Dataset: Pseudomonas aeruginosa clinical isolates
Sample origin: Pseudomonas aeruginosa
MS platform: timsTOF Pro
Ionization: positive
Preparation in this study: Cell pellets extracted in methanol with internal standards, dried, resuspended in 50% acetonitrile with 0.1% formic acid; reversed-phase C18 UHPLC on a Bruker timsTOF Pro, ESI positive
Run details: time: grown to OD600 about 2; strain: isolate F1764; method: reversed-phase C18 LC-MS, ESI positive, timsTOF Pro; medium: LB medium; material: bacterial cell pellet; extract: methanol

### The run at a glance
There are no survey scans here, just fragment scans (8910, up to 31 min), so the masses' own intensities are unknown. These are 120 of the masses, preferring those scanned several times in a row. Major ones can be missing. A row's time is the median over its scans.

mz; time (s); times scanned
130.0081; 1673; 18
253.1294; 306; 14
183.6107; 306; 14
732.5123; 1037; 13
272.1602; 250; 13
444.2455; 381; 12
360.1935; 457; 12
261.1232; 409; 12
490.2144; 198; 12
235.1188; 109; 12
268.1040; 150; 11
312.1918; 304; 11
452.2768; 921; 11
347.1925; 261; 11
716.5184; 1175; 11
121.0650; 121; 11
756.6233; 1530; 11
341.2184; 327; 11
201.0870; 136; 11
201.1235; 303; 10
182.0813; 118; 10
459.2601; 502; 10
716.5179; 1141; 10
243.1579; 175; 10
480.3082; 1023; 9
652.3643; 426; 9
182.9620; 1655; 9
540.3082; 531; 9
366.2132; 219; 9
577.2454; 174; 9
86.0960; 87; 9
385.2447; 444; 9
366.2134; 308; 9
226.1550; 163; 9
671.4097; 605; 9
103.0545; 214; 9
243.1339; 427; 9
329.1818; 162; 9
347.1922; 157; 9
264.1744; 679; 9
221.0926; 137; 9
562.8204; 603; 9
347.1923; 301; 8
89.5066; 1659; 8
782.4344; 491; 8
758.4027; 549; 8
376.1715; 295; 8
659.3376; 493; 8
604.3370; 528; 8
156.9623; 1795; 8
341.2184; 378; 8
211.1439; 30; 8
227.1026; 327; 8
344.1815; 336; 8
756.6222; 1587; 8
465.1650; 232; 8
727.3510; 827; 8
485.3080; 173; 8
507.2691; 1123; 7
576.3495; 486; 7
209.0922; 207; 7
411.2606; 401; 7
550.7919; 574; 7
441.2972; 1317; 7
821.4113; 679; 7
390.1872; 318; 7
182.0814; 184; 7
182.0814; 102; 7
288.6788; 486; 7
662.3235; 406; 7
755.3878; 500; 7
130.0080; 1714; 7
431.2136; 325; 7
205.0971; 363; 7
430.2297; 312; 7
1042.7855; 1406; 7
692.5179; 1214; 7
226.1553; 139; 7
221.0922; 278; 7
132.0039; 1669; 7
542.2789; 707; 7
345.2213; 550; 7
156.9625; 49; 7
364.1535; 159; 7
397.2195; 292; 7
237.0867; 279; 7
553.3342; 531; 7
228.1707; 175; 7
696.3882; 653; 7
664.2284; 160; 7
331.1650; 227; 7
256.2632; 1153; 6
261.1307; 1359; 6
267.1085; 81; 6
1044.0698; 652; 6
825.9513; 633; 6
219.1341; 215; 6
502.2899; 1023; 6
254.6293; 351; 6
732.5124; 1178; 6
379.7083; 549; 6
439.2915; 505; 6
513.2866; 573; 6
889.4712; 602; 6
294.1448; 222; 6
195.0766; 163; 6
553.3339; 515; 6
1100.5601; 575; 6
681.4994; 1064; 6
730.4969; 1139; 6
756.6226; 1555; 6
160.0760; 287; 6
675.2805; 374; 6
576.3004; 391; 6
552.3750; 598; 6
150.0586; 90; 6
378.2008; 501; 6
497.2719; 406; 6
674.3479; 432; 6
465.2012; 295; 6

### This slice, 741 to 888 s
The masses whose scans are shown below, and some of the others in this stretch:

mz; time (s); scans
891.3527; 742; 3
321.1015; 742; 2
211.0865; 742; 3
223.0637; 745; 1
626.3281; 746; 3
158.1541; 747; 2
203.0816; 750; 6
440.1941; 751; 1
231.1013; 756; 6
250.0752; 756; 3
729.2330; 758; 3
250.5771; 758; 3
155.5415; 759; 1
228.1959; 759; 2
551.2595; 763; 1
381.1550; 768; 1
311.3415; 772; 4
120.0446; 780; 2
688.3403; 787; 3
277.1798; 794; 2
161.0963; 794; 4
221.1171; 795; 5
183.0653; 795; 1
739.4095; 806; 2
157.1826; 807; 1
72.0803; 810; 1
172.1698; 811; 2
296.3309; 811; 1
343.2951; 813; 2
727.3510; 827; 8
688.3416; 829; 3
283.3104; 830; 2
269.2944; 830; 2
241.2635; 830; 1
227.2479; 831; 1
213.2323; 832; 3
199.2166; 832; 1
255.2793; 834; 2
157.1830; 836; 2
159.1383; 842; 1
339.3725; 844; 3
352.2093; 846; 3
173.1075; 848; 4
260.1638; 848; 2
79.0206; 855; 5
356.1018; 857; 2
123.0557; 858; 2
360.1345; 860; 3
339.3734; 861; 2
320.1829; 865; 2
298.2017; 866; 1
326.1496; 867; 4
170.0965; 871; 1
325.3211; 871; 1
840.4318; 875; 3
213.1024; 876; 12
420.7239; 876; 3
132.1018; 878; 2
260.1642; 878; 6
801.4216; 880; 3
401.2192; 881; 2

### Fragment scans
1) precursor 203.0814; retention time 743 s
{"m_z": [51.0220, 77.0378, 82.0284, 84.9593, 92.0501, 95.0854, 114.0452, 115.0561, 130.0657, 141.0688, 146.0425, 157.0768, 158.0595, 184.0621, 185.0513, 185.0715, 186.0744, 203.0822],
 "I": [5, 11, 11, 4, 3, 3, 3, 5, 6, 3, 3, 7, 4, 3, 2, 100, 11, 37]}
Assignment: C11H10N2O2, [M+H]+: Vasicinone or an isomer (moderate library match). O=c1c2ccccc2nc2n1CCC2O. Class: Organoheterocyclic compounds / Diazanaphthalenes.
Fragment ions:
  m/z 203.0822 C11H11N2O2+ precursor
  m/z 185.0715 C11H9N2O+
  m/z 158.0595 C10H8NO+
  m/z 157.0768 C10H9N2+
  m/z 130.0657 C9H8N+
  m/z 82.0284 C4H4NO+

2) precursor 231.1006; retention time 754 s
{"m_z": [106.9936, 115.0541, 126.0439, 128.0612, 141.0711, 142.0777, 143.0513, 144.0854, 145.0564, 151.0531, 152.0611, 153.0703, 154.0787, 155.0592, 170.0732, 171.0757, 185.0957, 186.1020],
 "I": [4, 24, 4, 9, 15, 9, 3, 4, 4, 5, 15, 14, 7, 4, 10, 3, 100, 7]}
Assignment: Ion C14H15O3+, likely [M+H]+ of C14H14O3; structure open. Likely class: Naphthalenes.
Fragment ions:
  m/z 185.0957 C13H13O+
  m/z 170.0732 C12H10O+•
  m/z 153.0703 C12H9+
  m/z 115.0541 C9H7+

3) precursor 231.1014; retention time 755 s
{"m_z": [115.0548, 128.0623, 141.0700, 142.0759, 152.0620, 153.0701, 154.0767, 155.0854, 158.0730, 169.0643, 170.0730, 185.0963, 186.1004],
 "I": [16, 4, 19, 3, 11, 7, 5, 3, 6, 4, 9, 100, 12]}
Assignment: Ion C14H15O3+, likely [M+H]+ of C14H14O3; structure open. Likely class: Naphthalenes.
Fragment ions:
  m/z 185.0963 C13H13O+
  m/z 169.0643 C12H9O+
  m/z 153.0701 C12H9+
  m/z 152.0620 C12H8+•
  m/z 141.0700 C11H9+
  m/z 115.0548 C9H7+

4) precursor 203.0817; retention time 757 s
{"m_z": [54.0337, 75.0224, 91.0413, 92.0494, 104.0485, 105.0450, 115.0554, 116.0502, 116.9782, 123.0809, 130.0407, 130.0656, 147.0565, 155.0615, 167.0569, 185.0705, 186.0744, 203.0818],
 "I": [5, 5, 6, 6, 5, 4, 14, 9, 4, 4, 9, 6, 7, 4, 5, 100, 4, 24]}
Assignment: Formula C11H10N2O2, ion [M+H]+. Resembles Vasicinone (O=c1c2ccccc2nc2n1CCC2O) but not peak for peak; possibly an isomer. Belongs to Organoheterocyclic compounds > Diazanaphthalenes.
Fragment ions:
  m/z 203.0818 C11H11N2O2+ precursor
  m/z 185.0705 C11H9N2O+
  m/z 130.0656 C9H8N+
  m/z 116.0502 C8H6N+
  m/z 105.0450 C6H5N2+
  m/z 92.0494 C6H6N+

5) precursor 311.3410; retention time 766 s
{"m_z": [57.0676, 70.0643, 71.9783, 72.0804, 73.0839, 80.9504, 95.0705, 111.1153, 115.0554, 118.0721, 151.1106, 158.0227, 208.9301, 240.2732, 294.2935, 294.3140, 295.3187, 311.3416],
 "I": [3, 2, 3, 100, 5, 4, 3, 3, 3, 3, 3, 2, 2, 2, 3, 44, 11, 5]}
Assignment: Mass differences fit NH3 to 294.3140. Candidate ion formulas, none certain: C20H43N2+, score 0.85. Top candidate: [M+H]+ of C20H42N2. Under C20H43N2+: assigned ions: 294.3140 C20H40N+, 72.0804 C4H10N+. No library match.

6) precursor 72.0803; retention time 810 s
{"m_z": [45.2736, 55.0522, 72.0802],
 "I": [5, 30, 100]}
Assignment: Tentative composition C4H10N+. May be an in-source fragment.

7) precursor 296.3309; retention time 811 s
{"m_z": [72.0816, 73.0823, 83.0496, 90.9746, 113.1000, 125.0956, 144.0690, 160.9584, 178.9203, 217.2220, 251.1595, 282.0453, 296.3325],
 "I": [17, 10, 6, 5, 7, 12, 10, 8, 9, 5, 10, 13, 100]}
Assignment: Tentative composition C20H42N+.

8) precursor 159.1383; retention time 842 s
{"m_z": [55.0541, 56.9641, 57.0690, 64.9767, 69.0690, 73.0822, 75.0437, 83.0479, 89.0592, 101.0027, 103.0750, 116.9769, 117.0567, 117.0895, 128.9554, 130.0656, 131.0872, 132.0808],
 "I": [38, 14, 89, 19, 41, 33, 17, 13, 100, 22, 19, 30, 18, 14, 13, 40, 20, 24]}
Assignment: Ion C9H19O2+, likely [M+H]+ of C9H18O2; structure open.

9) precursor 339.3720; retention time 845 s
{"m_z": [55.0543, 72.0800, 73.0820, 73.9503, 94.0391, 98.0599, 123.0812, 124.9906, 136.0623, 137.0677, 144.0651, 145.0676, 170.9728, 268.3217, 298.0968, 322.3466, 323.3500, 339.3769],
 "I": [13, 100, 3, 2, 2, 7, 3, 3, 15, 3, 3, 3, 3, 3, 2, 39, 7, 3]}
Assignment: [M+H]+ of C22H46N2; a weak lead is N'-[(Z)-octadec-9-enyl]butane-1,4-diamine, CCCCCCCCC=CCCCCCCCCNCCCCN or something close to it. Likely class: Organonitrogen compounds.
Fragment ions:
  m/z 339.3769 C22H47N2+ precursor
  m/z 322.3466 C22H44N+
  m/z 72.0800 C4H10N+
  m/z 55.0543 C4H7+

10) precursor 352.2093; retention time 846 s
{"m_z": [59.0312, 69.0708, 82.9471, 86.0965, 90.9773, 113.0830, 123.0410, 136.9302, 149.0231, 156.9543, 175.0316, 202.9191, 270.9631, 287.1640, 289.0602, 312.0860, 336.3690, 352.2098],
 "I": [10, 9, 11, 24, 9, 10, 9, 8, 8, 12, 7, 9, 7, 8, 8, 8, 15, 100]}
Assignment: Composition C17H31NNaO5+; not identified further. This ion alone may not settle the call.

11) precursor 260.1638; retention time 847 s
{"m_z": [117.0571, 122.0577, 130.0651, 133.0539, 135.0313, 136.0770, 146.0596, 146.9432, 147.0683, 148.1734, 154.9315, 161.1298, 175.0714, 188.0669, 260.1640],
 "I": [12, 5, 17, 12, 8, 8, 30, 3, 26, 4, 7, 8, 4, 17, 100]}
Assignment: Ion C16H22NO2+, likely [M+H]+ of C16H21NO2; structure open.
Fragment ions:
  m/z 260.1640 C16H22NO2+ precursor
  m/z 147.0683 C9H9NO+•
  m/z 146.0596 C9H8NO+
  m/z 135.0313 C7H5NO2+•
  m/z 130.0651 C9H8N+
  m/z 117.0571 C8H7N+•
Candidates for C16H21NO2 [M+H]+, with the chance of each:
  0.41 2-heptyl-3-hydroxy-4(1H)-Quinolone, CCCCCCCc1nc2ccccc2c(O)c1O
  0.59 other

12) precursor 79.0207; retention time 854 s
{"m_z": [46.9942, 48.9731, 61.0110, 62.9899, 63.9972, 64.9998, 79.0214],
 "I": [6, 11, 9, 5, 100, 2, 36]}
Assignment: Likely Dimethyl sulfoxide, C[S+](C)[O-] (C2H6OS, [M+H]+).
Fragment ions:
  m/z 79.0214 C2H7OS+ precursor
  m/z 62.9899 CH3OS+
  m/z 61.0110 C2H5S+
  m/z 46.9942 CH3S+
Candidates for C2H6OS [M+H]+, with the chance of each:
  0.78 Dimethyl sulfoxide, C[S+](C)[O-]
  0.22 other

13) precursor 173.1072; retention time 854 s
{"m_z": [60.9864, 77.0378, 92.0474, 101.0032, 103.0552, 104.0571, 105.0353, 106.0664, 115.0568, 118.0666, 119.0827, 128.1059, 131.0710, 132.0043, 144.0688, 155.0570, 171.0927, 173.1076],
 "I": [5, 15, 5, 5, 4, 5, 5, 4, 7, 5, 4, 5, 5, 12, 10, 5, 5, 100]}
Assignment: Tentative composition C11H13N2+.

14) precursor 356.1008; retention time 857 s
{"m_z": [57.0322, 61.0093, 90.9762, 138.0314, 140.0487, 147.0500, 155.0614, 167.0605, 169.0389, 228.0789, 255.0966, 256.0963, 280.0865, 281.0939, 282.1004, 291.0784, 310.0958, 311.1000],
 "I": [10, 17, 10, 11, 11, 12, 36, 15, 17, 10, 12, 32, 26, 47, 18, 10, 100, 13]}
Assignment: Ion C21H14N3O3+, likely [M+H]+ of C21H13N3O3; structure open. This scan alone may not settle the call.
Fragment ions:
  m/z 310.0958 C20H12N3O+
  m/z 280.0865 C19H10N3+
  m/z 167.0605 C11H7N2+
  m/z 155.0614 C10H7N2+
  m/z 140.0487 C10H6N+
  m/z 138.0314 C7H6O3+•

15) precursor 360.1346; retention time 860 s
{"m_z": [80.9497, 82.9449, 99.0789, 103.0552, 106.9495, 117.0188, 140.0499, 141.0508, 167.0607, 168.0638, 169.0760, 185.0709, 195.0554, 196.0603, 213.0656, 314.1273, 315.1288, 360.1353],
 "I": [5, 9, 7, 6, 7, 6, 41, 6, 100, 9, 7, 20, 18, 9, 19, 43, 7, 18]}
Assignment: Tentatively O=C(NC(Cc1ccccc1)C(=O)O)c1nccc2c1[nH]c1ccccc12 (C21H17N3O3, [M+H]+).
Fragment ions:
  m/z 360.1353 C21H18N3O3+ precursor
  m/z 314.1273 C20H16N3O+
  m/z 213.0656 C12H9N2O2+
  m/z 195.0554 C12H7N2O+
  m/z 185.0709 C11H9N2O+
  m/z 169.0760 C11H9N2+
  m/z 167.0607 C11H7N2+
  m/z 140.0499 C10H6N+
  m/z 103.0552 C8H7+
Candidates for C21H17N3O3 [M+H]+, with the chance of each:
  0.62 O=C(NC(Cc1ccccc1)C(=O)O)c1nccc2c1[nH]c1ccccc12
  0.06 O=C(NC(Cc1ccccc1)C(=O)O)c1cc2c(cn1)[nH]c1ccccc12
  0.32 other

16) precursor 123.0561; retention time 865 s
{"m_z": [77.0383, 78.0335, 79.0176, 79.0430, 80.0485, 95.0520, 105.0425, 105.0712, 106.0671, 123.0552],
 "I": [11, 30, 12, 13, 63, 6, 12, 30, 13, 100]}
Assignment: Small ions: 79.0176 C5H3O+, 78.0335 C5H4N+, 77.0383 C6H5+. No confident formula. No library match.

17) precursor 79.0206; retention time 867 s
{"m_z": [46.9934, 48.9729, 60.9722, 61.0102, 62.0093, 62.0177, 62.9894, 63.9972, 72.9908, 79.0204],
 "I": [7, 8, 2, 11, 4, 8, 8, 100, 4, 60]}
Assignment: Likely Dimethyl sulfoxide, C[S+](C)[O-] (C2H6OS, [M+H]+).
Fragment ions:
  m/z 79.0204 C2H7OS+ precursor
  m/z 62.9894 CH3OS+
  m/z 61.0102 C2H5S+
Candidates for C2H6OS [M+H]+, with the chance of each:
  0.78 Dimethyl sulfoxide, C[S+](C)[O-]
  0.22 other

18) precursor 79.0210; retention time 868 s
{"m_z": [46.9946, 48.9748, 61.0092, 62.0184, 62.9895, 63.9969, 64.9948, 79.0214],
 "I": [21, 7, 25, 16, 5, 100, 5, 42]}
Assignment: Likely Dimethyl sulfoxide, C[S+](C)[O-] (C2H6OS, [M+H]+).
Fragment ions:
  m/z 79.0214 C2H7OS+ precursor
  m/z 62.9895 CH3OS+
  m/z 48.9748 HOS+
  m/z 46.9946 CH3S+
Candidates for C2H6OS [M+H]+, with the chance of each:
  0.78 Dimethyl sulfoxide, C[S+](C)[O-]
  0.22 other

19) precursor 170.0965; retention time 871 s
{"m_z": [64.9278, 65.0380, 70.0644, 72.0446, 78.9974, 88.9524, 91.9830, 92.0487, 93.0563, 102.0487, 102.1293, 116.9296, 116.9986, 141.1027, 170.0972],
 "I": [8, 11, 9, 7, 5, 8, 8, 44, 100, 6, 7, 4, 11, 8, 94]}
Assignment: Composition C12H12N+; not identified further. This scan alone may not settle the call.

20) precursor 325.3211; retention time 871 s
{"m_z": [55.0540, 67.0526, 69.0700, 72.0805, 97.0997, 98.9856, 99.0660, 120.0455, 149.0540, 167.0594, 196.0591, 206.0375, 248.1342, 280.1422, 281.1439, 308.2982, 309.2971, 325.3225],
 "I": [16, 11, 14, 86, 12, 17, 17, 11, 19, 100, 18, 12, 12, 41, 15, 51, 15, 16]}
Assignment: Tentative composition C20H41N2O+.

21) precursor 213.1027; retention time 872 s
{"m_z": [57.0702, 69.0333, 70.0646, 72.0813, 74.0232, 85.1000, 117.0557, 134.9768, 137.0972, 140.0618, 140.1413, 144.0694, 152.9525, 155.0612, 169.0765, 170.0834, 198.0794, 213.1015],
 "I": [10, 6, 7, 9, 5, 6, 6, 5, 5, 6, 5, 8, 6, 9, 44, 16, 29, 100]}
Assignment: Tentatively Harmine, COc1ccc2c(c1)[nH]c1c(C)nccc12 (C13H12N2O, [M+H]+).
Fragment ions:
  m/z 213.1015 C13H13N2O+ precursor
  m/z 198.0794 C12H10N2O+•
  m/z 170.0834 C11H10N2+•
  m/z 169.0765 C11H9N2+
  m/z 155.0612 C10H7N2+
  m/z 140.0618 C11H8+•
  m/z 70.0646 C4H8N+
  m/z 69.0333 C4H5O+
Candidates for C13H12N2O [M+H]+, with the chance of each:
  0.57 Harmine, COc1ccc2c(c1)[nH]c1c(C)nccc12
  0.08 6-Methoxyharman, COc1ccc2[nH]c3c(C)nccc3c2c1
  0.35 other

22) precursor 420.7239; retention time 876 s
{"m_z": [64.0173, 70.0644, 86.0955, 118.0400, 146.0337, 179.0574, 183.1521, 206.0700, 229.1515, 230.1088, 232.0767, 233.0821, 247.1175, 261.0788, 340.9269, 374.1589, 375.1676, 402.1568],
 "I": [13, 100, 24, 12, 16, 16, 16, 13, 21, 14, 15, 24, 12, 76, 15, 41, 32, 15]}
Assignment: Small ions: 86.0955 C5H12N+, 70.0644 C4H8N+, 64.0173 C4H2N+. Commonly read as 86.0955 (leucine or isoleucine immonium), 70.0644 (proline immonium), though other structures fit. No confident formula. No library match.

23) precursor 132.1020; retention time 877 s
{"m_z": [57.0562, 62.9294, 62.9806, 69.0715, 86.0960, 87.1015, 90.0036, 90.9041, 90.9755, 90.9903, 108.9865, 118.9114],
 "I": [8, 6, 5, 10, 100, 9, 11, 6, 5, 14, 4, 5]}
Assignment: [M+H]+ of C6H13NO2; a weak lead is Isoleucine, CCC(C)C(N)C(=O)O or something close to it. This scan alone may not settle the call.
Fragment ions:
  m/z 86.0960 C5H12N+

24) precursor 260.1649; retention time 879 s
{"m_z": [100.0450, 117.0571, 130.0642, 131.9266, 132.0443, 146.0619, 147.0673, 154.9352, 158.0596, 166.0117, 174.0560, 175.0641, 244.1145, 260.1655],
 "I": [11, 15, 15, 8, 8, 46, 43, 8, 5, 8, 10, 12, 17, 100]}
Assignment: Composition C16H22NO2+; not identified further. This scan alone may not settle the call.

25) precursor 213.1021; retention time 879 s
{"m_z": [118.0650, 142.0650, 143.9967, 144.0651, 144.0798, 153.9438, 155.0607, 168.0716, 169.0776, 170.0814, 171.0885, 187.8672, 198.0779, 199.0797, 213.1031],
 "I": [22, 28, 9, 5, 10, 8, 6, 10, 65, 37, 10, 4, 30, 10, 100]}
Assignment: Composition C13H13N2O+; not identified further. This scan alone may not settle the call.

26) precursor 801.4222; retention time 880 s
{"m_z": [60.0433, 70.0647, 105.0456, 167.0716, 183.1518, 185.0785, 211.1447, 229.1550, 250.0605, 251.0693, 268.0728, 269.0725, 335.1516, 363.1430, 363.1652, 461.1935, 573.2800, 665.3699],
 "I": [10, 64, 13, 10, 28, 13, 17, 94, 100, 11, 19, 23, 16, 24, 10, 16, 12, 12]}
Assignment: Small ions: 70.0647 C4H8N+. Commonly read as 70.0647 (proline immonium), though other structures fit. No confident formula. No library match.

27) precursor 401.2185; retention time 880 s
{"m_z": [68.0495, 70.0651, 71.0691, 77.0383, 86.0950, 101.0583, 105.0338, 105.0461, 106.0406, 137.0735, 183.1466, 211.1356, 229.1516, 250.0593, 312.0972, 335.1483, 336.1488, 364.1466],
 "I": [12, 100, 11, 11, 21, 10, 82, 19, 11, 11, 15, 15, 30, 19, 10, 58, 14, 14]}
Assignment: Small ions: 77.0383 C6H5+, 70.0651 C4H8N+, 68.0495 C4H6N+. Commonly read as 70.0651 (proline immonium), though other structures fit. No confident formula. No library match.

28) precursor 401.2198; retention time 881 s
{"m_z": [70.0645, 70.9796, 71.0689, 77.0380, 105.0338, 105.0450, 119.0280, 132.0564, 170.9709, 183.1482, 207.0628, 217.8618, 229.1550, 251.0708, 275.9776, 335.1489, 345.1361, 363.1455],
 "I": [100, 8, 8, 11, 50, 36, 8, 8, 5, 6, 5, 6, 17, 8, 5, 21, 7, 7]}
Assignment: Small ions: 105.0450 C6H5N2+, 77.0380 C6H5+, 70.0645 C4H8N+. Commonly read as 70.0645 (proline immonium), though other structures fit. No confident formula. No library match.

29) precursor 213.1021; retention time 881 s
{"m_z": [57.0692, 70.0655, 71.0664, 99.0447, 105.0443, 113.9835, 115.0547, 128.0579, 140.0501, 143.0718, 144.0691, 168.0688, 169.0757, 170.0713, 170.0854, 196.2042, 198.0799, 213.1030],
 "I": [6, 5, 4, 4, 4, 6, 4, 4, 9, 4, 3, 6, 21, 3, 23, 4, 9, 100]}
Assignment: Ion C13H13N2O+, likely [M+H]+ of C13H12N2O; structure open.
Fragment ions:
  m/z 213.1030 C13H13N2O+ precursor
  m/z 198.0799 C12H10N2O+•
  m/z 169.0757 C11H9N2+
  m/z 168.0688 C11H8N2+•
  m/z 144.0691 C9H8N2+•
  m/z 140.0501 C10H6N+
  m/z 115.0547 C9H7+
  m/z 105.0443 C6H5N2+
  m/z 70.0655 C4H8N+
Candidates for C13H12N2O [M+H]+, with the chance of each:
  0.43 Harmine, COc1ccc2c(c1)[nH]c1c(C)nccc12
  0.16 6-Methoxyharman, COc1ccc2[nH]c3c(C)nccc3c2c1
  0.14 7-methoxy-1-methyl-2H-pyrido[3,4-b]indole, COc1ccc2c3cc[nH]c(C)c-3nc2c1
  0.27 other

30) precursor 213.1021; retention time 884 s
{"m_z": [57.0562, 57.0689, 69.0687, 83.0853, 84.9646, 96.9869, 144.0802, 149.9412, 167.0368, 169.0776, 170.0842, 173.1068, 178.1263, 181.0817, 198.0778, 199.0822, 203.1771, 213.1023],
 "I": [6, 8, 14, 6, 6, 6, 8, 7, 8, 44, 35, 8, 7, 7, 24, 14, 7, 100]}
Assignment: Composition C13H13N2O+; not identified further.

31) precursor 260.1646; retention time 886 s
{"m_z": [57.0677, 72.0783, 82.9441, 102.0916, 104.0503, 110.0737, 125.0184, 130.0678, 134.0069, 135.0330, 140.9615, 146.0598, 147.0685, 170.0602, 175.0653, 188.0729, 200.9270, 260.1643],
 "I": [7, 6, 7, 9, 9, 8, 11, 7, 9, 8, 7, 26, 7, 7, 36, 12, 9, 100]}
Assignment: Composition C16H22NO2+; not identified further.

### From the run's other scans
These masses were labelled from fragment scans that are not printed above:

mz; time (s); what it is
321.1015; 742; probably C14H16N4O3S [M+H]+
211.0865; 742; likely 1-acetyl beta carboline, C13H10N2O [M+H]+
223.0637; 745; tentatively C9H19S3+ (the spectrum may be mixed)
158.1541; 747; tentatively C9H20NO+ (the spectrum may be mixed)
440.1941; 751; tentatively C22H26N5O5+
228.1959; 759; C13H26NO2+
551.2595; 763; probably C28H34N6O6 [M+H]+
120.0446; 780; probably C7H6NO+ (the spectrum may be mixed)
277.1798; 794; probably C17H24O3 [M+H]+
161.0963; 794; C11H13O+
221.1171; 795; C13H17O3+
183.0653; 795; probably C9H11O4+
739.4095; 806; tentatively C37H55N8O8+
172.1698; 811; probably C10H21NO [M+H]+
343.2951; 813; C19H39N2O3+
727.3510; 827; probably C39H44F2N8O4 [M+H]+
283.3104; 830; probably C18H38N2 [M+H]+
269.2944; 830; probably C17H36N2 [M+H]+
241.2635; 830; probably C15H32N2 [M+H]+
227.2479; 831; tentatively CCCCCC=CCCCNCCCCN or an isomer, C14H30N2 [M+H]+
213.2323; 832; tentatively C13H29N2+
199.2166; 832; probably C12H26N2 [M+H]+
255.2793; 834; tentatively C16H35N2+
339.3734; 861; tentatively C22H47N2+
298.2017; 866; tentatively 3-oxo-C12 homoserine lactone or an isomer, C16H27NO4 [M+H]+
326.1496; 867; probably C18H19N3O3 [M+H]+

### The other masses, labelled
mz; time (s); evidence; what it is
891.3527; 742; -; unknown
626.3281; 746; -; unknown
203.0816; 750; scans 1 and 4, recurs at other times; tentatively Vasicinone or an isomer, C11H10N2O2 [M+H]+ (perhaps background, or a peak's tail)
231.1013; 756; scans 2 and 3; probably C14H14O3 [M+H]+
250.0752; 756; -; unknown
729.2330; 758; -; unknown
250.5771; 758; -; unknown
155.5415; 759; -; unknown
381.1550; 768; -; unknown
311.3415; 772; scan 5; unknown
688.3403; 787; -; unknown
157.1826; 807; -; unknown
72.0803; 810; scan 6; tentatively C4H10N+
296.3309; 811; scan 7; tentatively C20H42N+
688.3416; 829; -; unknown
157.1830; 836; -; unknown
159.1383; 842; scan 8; probably C9H18O2 [M+H]+
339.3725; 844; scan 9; tentatively N'-[(Z)-octadec-9-enyl]butane-1,4-diamine or an isomer, C22H46N2 [M+H]+
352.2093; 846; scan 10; probably C17H31NNaO5+
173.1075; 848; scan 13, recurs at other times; tentatively C11H13N2+ (perhaps background, or a peak's tail)
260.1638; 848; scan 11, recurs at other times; probably C16H21NO2 [M+H]+ (perhaps background, or a peak's tail)
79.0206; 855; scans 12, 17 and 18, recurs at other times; likely Dimethyl sulfoxide, C2H6OS [M+H]+, usually a lab contaminant (perhaps background, or a peak's tail)
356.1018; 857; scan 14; probably C21H13N3O3 [M+H]+
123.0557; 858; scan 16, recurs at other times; unknown (perhaps background, or a peak's tail)
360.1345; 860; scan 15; tentatively O=C(NC(Cc1ccccc1)C(=O)O)c1nccc2c1[nH]c1ccccc12, C21H17N3O3 [M+H]+
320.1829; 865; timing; probably [M+Na]+ of the molecule that gives 298.2017 (tentatively 3-oxo-C12 homoserine lactone or an isomer)
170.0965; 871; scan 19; probably C12H12N+
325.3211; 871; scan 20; tentatively C20H41N2O+
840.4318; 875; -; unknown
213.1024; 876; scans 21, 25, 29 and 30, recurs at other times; tentatively Harmine, C13H12N2O [M+H]+ (perhaps background, or a peak's tail)
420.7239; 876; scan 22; unknown
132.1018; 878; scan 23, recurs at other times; tentatively Isoleucine or an isomer, C6H13NO2 [M+H]+ (perhaps background, or a peak's tail)
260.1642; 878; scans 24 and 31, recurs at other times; probably C16H22NO2+ (perhaps background, or a peak's tail)
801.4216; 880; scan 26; unknown
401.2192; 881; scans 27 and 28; unknown

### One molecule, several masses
- At 866 s, 2 masses probably come from one molecule, tentatively 3-oxo-C12 homoserine lactone or an isomer (C16H27NO4): 298.2017 [M+H]+ and 320.1829 [M+Na]+.